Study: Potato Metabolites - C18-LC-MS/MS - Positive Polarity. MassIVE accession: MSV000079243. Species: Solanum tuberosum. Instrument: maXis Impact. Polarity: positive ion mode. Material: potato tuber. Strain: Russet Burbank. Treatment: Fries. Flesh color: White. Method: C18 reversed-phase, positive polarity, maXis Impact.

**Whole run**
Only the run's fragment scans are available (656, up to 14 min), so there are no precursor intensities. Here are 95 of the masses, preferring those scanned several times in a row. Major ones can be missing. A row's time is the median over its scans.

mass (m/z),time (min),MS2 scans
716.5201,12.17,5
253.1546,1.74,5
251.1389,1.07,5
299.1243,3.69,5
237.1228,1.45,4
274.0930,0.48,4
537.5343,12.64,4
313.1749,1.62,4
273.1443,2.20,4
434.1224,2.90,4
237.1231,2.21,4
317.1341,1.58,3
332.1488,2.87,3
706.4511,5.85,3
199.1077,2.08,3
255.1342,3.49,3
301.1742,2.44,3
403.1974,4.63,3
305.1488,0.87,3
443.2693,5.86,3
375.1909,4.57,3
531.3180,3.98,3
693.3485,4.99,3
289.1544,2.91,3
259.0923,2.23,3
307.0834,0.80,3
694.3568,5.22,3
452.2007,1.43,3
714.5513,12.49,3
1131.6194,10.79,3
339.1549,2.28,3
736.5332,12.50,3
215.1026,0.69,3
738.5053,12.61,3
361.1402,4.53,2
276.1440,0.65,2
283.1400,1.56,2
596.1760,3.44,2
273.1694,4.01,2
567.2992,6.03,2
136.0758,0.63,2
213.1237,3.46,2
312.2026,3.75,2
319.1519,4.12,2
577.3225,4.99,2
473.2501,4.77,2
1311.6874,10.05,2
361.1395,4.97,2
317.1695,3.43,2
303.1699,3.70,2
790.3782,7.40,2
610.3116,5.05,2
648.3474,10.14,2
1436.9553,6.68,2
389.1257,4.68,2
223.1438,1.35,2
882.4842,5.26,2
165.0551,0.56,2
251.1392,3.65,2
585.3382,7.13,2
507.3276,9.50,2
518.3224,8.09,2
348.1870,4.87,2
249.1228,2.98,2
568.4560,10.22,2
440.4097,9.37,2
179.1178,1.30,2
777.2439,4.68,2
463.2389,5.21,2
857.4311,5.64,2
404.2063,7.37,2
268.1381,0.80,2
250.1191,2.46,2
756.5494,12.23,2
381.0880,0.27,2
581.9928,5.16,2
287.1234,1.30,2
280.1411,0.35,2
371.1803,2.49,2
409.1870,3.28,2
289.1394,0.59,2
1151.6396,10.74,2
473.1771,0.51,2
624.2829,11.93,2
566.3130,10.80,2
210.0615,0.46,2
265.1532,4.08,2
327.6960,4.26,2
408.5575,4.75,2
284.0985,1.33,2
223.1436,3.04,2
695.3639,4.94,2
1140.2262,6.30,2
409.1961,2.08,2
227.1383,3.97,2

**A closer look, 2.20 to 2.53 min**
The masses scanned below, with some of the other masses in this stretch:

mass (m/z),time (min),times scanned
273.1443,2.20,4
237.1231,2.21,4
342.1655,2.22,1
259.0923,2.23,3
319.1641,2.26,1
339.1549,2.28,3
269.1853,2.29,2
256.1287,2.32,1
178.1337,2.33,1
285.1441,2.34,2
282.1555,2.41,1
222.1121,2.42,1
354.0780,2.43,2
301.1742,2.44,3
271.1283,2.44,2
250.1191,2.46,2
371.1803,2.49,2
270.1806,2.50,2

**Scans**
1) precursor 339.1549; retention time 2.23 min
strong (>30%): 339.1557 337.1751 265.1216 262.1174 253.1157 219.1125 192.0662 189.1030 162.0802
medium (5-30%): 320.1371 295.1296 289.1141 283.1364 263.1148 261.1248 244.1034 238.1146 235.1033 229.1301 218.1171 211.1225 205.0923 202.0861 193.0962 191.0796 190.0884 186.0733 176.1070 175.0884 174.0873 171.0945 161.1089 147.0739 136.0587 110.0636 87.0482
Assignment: Ion formula probably C16H23N2O6+. This spectrum alone may not be enough to confirm it.

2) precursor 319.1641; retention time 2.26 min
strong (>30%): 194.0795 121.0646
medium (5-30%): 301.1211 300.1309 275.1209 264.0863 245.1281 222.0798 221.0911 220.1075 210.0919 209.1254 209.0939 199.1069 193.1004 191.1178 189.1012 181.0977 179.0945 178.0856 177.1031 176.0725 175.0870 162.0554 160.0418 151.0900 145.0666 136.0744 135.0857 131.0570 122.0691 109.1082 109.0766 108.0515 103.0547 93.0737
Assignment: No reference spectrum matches. No confident formula. Fragments with one fitting formula: 109.0766 C6H9N2+, 103.0547 C8H7+.

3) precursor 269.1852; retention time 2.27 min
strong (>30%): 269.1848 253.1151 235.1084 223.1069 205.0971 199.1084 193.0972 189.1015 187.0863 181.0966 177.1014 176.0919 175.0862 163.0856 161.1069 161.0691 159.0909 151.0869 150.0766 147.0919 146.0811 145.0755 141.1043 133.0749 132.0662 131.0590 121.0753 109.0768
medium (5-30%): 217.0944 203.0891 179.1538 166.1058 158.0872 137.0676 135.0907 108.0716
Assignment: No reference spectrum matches. No confident formula. Fragments with one fitting formula: 132.0662 C5H10NO3+, 109.0768 C6H9N2+.

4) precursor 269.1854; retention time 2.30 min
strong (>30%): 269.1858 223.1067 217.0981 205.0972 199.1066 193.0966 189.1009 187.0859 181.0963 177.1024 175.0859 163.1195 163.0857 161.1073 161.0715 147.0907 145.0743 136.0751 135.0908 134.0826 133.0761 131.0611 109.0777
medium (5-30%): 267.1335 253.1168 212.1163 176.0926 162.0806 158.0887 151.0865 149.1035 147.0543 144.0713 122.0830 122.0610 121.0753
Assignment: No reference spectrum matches. No confident formula. Fragments with one fitting formula: 122.0610 C7H8NO+.

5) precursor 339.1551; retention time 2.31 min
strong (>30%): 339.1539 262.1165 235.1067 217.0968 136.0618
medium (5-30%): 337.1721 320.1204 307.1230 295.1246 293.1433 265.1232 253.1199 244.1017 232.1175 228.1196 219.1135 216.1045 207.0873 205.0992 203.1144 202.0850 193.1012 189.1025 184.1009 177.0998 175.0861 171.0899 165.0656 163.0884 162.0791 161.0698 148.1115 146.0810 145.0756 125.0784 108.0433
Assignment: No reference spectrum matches. No confident formula. Fragments with one fitting formula: 146.0810 C6H12NO3+, 145.0756 C9H9N2+.

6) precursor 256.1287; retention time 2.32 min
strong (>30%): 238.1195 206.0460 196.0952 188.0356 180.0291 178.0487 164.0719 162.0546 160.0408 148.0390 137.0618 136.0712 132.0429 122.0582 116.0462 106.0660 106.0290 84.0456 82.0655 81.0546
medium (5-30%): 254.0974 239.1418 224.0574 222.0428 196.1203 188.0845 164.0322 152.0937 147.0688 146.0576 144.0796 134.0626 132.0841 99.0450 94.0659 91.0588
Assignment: Ion formula probably C11H18N3O4+.
Peaks: 82.0655 = C5H8N+ | 84.0456 = C4H6NO+ | 94.0659 = C6H8N+ | 99.0450 = C5H7O2+ | 106.0290 = C6H4NO+ | 106.0660 = C7H8N+ | 116.0462 = C3H6N3O2+ | 136.0712 = C3H10N3O3+ | 147.0688 = C9H9NO+• | 148.0390 = C8H6NO2+ | 152.0937 = C8H12N2O+• | 162.0546 = C9H8NO2+ | 164.0719 = C9H10NO2+ loss of C2H8N2O2 | 178.0487 = C9H8NO3+ | 196.1203 = C10H16N2O2+• | 238.1195 = C11H16N3O3+ loss of H2O

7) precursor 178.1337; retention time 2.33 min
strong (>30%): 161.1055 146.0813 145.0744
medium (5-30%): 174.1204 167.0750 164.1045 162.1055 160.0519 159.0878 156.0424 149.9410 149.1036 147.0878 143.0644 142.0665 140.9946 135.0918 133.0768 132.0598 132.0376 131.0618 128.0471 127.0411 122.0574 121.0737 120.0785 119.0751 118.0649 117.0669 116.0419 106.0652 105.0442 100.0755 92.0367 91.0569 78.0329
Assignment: Likely formula C10H15N3 ([M+H]+, ion C10H16N3+). Much of the strong signal is not assigned to this ion.

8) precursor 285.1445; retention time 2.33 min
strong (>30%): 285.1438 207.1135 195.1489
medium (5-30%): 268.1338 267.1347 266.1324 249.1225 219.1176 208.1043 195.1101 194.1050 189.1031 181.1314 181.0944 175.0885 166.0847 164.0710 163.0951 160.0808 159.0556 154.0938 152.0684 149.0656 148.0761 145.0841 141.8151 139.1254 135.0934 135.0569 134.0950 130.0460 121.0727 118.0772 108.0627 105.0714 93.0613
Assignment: Ion formula probably C13H21N2O5+.
Peaks: 118.0772 = C9H10+• | 148.0761 = C9H10NO+ | 164.0710 = C9H10NO2+ | 189.1031 = C11H13N2O+ | 194.1050 = C10H14N2O2+• | 195.1489 = C11H19N2O+ loss of C2H2O4 | 207.1135 = C11H15N2O2+ loss of C2H6O3 | 249.1225 = C13H17N2O3+ loss of 2 H2O | 267.1347 = C13H19N2O4+ loss of H2O | 285.1438 = precursor

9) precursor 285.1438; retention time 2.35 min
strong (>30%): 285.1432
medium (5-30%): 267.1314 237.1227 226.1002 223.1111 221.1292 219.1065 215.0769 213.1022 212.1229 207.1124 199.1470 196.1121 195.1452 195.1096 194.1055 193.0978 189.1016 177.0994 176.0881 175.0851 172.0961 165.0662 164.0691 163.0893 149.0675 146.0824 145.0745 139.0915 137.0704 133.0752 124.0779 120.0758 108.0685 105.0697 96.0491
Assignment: Ion formula probably C13H21N2O5+.
Peaks: 105.0697 = C8H9+ | 108.0685 = C6H8N2+• | 133.0752 = C8H9N2+ | 137.0704 = C7H9N2O+ | 146.0824 = C6H12NO3+ | 165.0662 = C8H9N2O2+ | 172.0961 = C8H14NO3+ | 189.1016 = C11H13N2O+ | 193.0978 = C10H13N2O2+ loss of C3H8O3 | 194.1055 = C10H14N2O2+• | 207.1124 = C11H15N2O2+ loss of C2H6O3 | 213.1022 = C13H13N2O+ | 221.1292 = C12H17N2O2+ loss of CH2O2 + H2O | 237.1227 = C12H17N2O3+ loss of CH4O2 | 285.1432 = precursor

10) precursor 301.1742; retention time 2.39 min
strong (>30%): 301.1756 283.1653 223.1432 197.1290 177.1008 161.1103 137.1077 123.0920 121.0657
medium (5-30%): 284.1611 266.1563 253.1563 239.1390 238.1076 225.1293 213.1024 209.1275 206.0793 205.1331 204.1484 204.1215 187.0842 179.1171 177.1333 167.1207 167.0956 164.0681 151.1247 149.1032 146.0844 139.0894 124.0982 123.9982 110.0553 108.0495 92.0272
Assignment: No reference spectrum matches. Tentative formulas, best first: C14H25N2O5+ 0.41. Precursor loses H2O to 283.1653. Fragments with one fitting formula: 137.1077 C8H13N2+, 123.0920 C7H11N2+.

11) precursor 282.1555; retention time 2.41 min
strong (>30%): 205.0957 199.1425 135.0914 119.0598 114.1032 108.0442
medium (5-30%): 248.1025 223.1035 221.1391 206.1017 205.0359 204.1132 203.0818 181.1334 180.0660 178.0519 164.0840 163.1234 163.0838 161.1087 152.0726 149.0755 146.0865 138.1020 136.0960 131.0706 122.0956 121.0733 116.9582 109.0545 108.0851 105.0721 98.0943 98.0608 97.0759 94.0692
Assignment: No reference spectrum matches. No confident formula. Fragments with one fitting formula: 135.0914 C8H11N2+, 97.0759 C5H9N2+.

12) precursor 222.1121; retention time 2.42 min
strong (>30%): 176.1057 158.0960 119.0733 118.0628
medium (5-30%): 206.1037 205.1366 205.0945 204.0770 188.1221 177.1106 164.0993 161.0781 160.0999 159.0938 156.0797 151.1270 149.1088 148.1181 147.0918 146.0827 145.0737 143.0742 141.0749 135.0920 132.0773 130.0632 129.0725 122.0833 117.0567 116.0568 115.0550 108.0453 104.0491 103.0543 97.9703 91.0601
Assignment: Likely formula C12H15NO3 ([M+H]+, ion C12H16NO3+).
Structure candidates for C12H15NO3 [M+H]+, most likely first: 42% 2-(2-oxopropylamino)-3-phenylpropanoic acid, CC(=O)CNC(Cc1ccccc1)C(=O)O | 58% none of these
Peaks: 103.0543 = C8H7+ | 104.0491 = C7H6N+ | 108.0453 = C6H6NO+ | 115.0550 = C9H7+ | 117.0567 = C8H7N+• | 119.0733 = C8H9N+• | 143.0742 = C10H9N+• | 156.0797 = C11H10N+ | 158.0960 = C11H12N+ loss of CH2O2 + H2O | 176.1057 = C11H14NO+ loss of CH2O2 | 204.0770 = C12H12O3+•

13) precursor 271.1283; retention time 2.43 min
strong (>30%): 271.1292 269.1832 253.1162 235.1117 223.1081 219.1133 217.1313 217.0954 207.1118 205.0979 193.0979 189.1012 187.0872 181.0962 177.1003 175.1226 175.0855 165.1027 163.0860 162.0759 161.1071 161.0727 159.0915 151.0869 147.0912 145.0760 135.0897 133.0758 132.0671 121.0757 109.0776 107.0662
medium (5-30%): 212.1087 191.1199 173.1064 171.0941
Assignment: Likely formula C12H18N2O5 ([M+H]+, ion C12H19N2O5+).
Structure candidates, most likely first: 43% OCC(O)C=Cc1cnc(CC(O)C(O)CO)cn1 as [M+H]+ | 6% 4-[6-(2,3,4-trihydroxybutyl)pyrazin-2-yl]butane-1,2,3-triol, OCC(O)C(O)Cc1cncc(CC(O)C(O)CO)n1 as [M+H-H2O]+ | 51% none of these
Peaks: 121.0757 = C7H9N2+ | 132.0671 = C8H8N2+• | 133.0758 = C8H9N2+ | 145.0760 = C9H9N2+ | 147.0912 = C9H11N2+ | 151.0869 = C8H11N2O+ | 159.0915 = C10H11N2+ | 161.1071 = C10H13N2+ | 162.0759 = C6H12NO4+ | 163.0860 = C9H11N2O+ | 165.1027 = C9H13N2O+ | 173.1064 = C11H13N2+ | 175.0855 = C10H11N2O+ | 175.1226 = C11H15N2+ loss of CH4O5 | 181.0962 = C9H13N2O2+ loss of C3H6O3 | 187.0872 = C11H11N2O+ | 189.1012 = C11H13N2O+ | 193.0979 = C10H13N2O2+ loss of C2H6O3 | 205.0979 = C11H13N2O2+ | 207.1118 = C11H15N2O2+ loss of CH2O2 + H2O | 223.1081 = C11H15N2O3+ loss of CH4O2 | 271.1292 = precursor

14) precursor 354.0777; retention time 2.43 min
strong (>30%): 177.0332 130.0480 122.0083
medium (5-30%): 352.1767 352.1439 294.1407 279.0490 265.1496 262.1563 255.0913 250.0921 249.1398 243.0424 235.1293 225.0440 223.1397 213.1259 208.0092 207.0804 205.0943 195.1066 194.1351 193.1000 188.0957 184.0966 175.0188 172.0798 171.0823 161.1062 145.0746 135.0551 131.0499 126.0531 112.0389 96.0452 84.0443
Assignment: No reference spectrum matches. No confident formula. Fragments with one fitting formula: 112.0389 C5H6NO2+, 96.0452 C5H6NO+, 84.0443 C4H6NO+.

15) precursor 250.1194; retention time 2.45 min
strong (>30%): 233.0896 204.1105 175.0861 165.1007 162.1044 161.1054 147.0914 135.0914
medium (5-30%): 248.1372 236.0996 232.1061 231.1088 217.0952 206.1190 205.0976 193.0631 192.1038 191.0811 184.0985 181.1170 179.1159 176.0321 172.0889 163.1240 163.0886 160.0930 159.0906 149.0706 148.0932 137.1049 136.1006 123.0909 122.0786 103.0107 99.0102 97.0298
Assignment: Likely formula C12H15N3O3 ([M+H]+, ion C12H16N3O3+).

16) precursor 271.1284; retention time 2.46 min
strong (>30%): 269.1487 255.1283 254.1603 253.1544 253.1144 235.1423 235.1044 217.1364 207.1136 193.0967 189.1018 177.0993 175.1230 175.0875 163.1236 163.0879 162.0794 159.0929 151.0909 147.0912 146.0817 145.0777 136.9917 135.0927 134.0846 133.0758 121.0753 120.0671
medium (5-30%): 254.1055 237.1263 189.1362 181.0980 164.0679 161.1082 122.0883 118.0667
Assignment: Likely formula C12H18N2O5 ([M+H]+, ion C12H19N2O5+).
Structure candidates for C12H18N2O5 [M+H]+, most likely first: 17% OCC(O)C=Cc1cnc(CC(O)C(O)CO)cn1 | 83% none of these
Peaks: 120.0671 = C7H8N2+• | 121.0753 = C7H9N2+ | 133.0758 = C8H9N2+ | 134.0846 = C8H10N2+• | 135.0927 = C8H11N2+ | 146.0817 = C6H12NO3+ | 147.0912 = C9H11N2+ | 159.0929 = C10H11N2+ | 161.1082 = C10H13N2+ | 162.0794 = C9H10N2O+• | 163.0879 = C9H11N2O+ | 163.1236 = C10H15N2+ | 175.0875 = C10H11N2O+ | 175.1230 = C11H15N2+ loss of CH4O5 | 181.0980 = C9H13N2O2+ loss of C3H6O3 | 189.1018 = C11H13N2O+ | 193.0967 = C10H13N2O2+ loss of C2H6O3 | 207.1136 = C11H15N2O2+ loss of CH2O2 + H2O

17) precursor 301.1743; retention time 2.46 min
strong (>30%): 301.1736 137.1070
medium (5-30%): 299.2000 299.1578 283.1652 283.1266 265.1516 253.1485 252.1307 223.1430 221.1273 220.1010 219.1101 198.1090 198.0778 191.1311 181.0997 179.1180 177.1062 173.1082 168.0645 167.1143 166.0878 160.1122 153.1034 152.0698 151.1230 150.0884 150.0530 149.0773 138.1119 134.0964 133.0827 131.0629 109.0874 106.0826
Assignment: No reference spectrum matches. Tentative formulas, best first: C14H25N2O5+ 0.29. Precursor loses H2O to 283.1652. Fragments with one fitting formula: 160.1122 C11H14N+, 151.1230 C9H15N2+, 137.1070 C8H13N2+, 134.0964 C9H12N+.

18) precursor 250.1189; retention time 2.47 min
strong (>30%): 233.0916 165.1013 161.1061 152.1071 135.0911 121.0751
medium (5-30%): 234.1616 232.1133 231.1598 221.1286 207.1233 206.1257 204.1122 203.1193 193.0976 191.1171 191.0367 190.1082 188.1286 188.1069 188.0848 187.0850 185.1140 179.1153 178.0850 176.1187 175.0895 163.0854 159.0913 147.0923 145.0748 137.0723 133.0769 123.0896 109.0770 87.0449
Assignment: Likely formula C12H15N3O3 ([M+H]+, ion C12H16N3O3+).
Peaks: 87.0449 = C4H7O2+ | 109.0770 = C6H9N2+ | 121.0751 = C7H9N2+ | 133.0769 = C8H9N2+ | 135.0911 = C8H11N2+ | 147.0923 = C9H11N2+ | 152.1071 = C9H14NO+ loss of C3H2N2O2 | 159.0913 = C10H11N2+ loss of C2H5NO3 | 163.0854 = C9H11N2O+ loss of C3H5NO2 | 165.1013 = C9H13N2O+ loss of C3H3NO2 | 176.1187 = C10H14N3+ loss of C2H2O3 | 178.0850 = C10H12NO2+ loss of C2H4N2O | 191.1171 = C11H15N2O+ loss of CHNO2 | 193.0976 = C10H13N2O2+ loss of C2H3NO | 204.1122 = C11H14N3O+ loss of CH2O2 | 233.0916 = C12H13N2O3+ loss of NH3

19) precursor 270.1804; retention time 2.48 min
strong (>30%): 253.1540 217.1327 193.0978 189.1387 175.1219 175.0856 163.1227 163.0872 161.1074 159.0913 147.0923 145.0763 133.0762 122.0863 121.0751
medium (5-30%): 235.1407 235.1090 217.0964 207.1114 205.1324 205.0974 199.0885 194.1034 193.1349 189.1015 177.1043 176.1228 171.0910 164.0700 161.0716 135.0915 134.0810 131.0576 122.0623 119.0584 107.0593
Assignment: Ion formula probably C13H24N3O3+.
Peaks: 107.0593 = C6H7N2+ | 121.0751 = C7H9N2+ | 133.0762 = C8H9N2+ | 135.0915 = C8H11N2+ | 145.0763 = C9H9N2+ | 147.0923 = C9H11N2+ | 159.0913 = C10H11N2+ | 161.1074 = C10H13N2+ | 163.1227 = C10H15N2+ | 171.0910 = C11H11N2+ | 175.0856 = C10H11N2O+ | 175.1219 = C11H15N2+ | 189.1015 = C11H13N2O+ | 189.1387 = C12H17N2+ | 193.0978 = C10H13N2O2+ | 193.1349 = C11H17N2O+ loss of C2H7NO2 | 205.1324 = C12H17N2O+ | 207.1114 = C11H15N2O2+ | 217.1327 = C13H17N2O+ loss of 2 H2O + NH3 | 253.1540 = C13H21N2O3+ loss of NH3

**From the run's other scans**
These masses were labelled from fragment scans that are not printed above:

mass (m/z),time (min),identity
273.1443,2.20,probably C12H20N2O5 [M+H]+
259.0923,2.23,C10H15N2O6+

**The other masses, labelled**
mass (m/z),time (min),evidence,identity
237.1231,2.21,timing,probably [M+H-2H2O]+ of the molecule that gives 273.1443 (C12H20N2O5)
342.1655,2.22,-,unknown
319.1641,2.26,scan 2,unknown
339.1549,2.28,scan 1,tentatively C16H23N2O6+
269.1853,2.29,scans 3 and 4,unknown
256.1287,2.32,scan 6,tentatively C11H18N3O4+
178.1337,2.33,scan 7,probably C10H15N3 [M+H]+ (the spectrum may be mixed)
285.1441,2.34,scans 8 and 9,tentatively C13H21N2O5+
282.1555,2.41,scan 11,unknown
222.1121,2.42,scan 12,probably C12H15NO3 [M+H]+
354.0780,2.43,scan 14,unknown
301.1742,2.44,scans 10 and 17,unknown
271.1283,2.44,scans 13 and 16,probably C12H18N2O5 [M+H]+
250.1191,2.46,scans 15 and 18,probably C12H15N3O3 [M+H]+
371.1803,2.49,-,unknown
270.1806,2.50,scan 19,tentatively C13H24N3O3+

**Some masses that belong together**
- At 2.20 min, 2 masses probably come from one molecule, C12H20N2O5: 273.1443 [M+H]+ and 237.1231 [M+H-2H2O]+.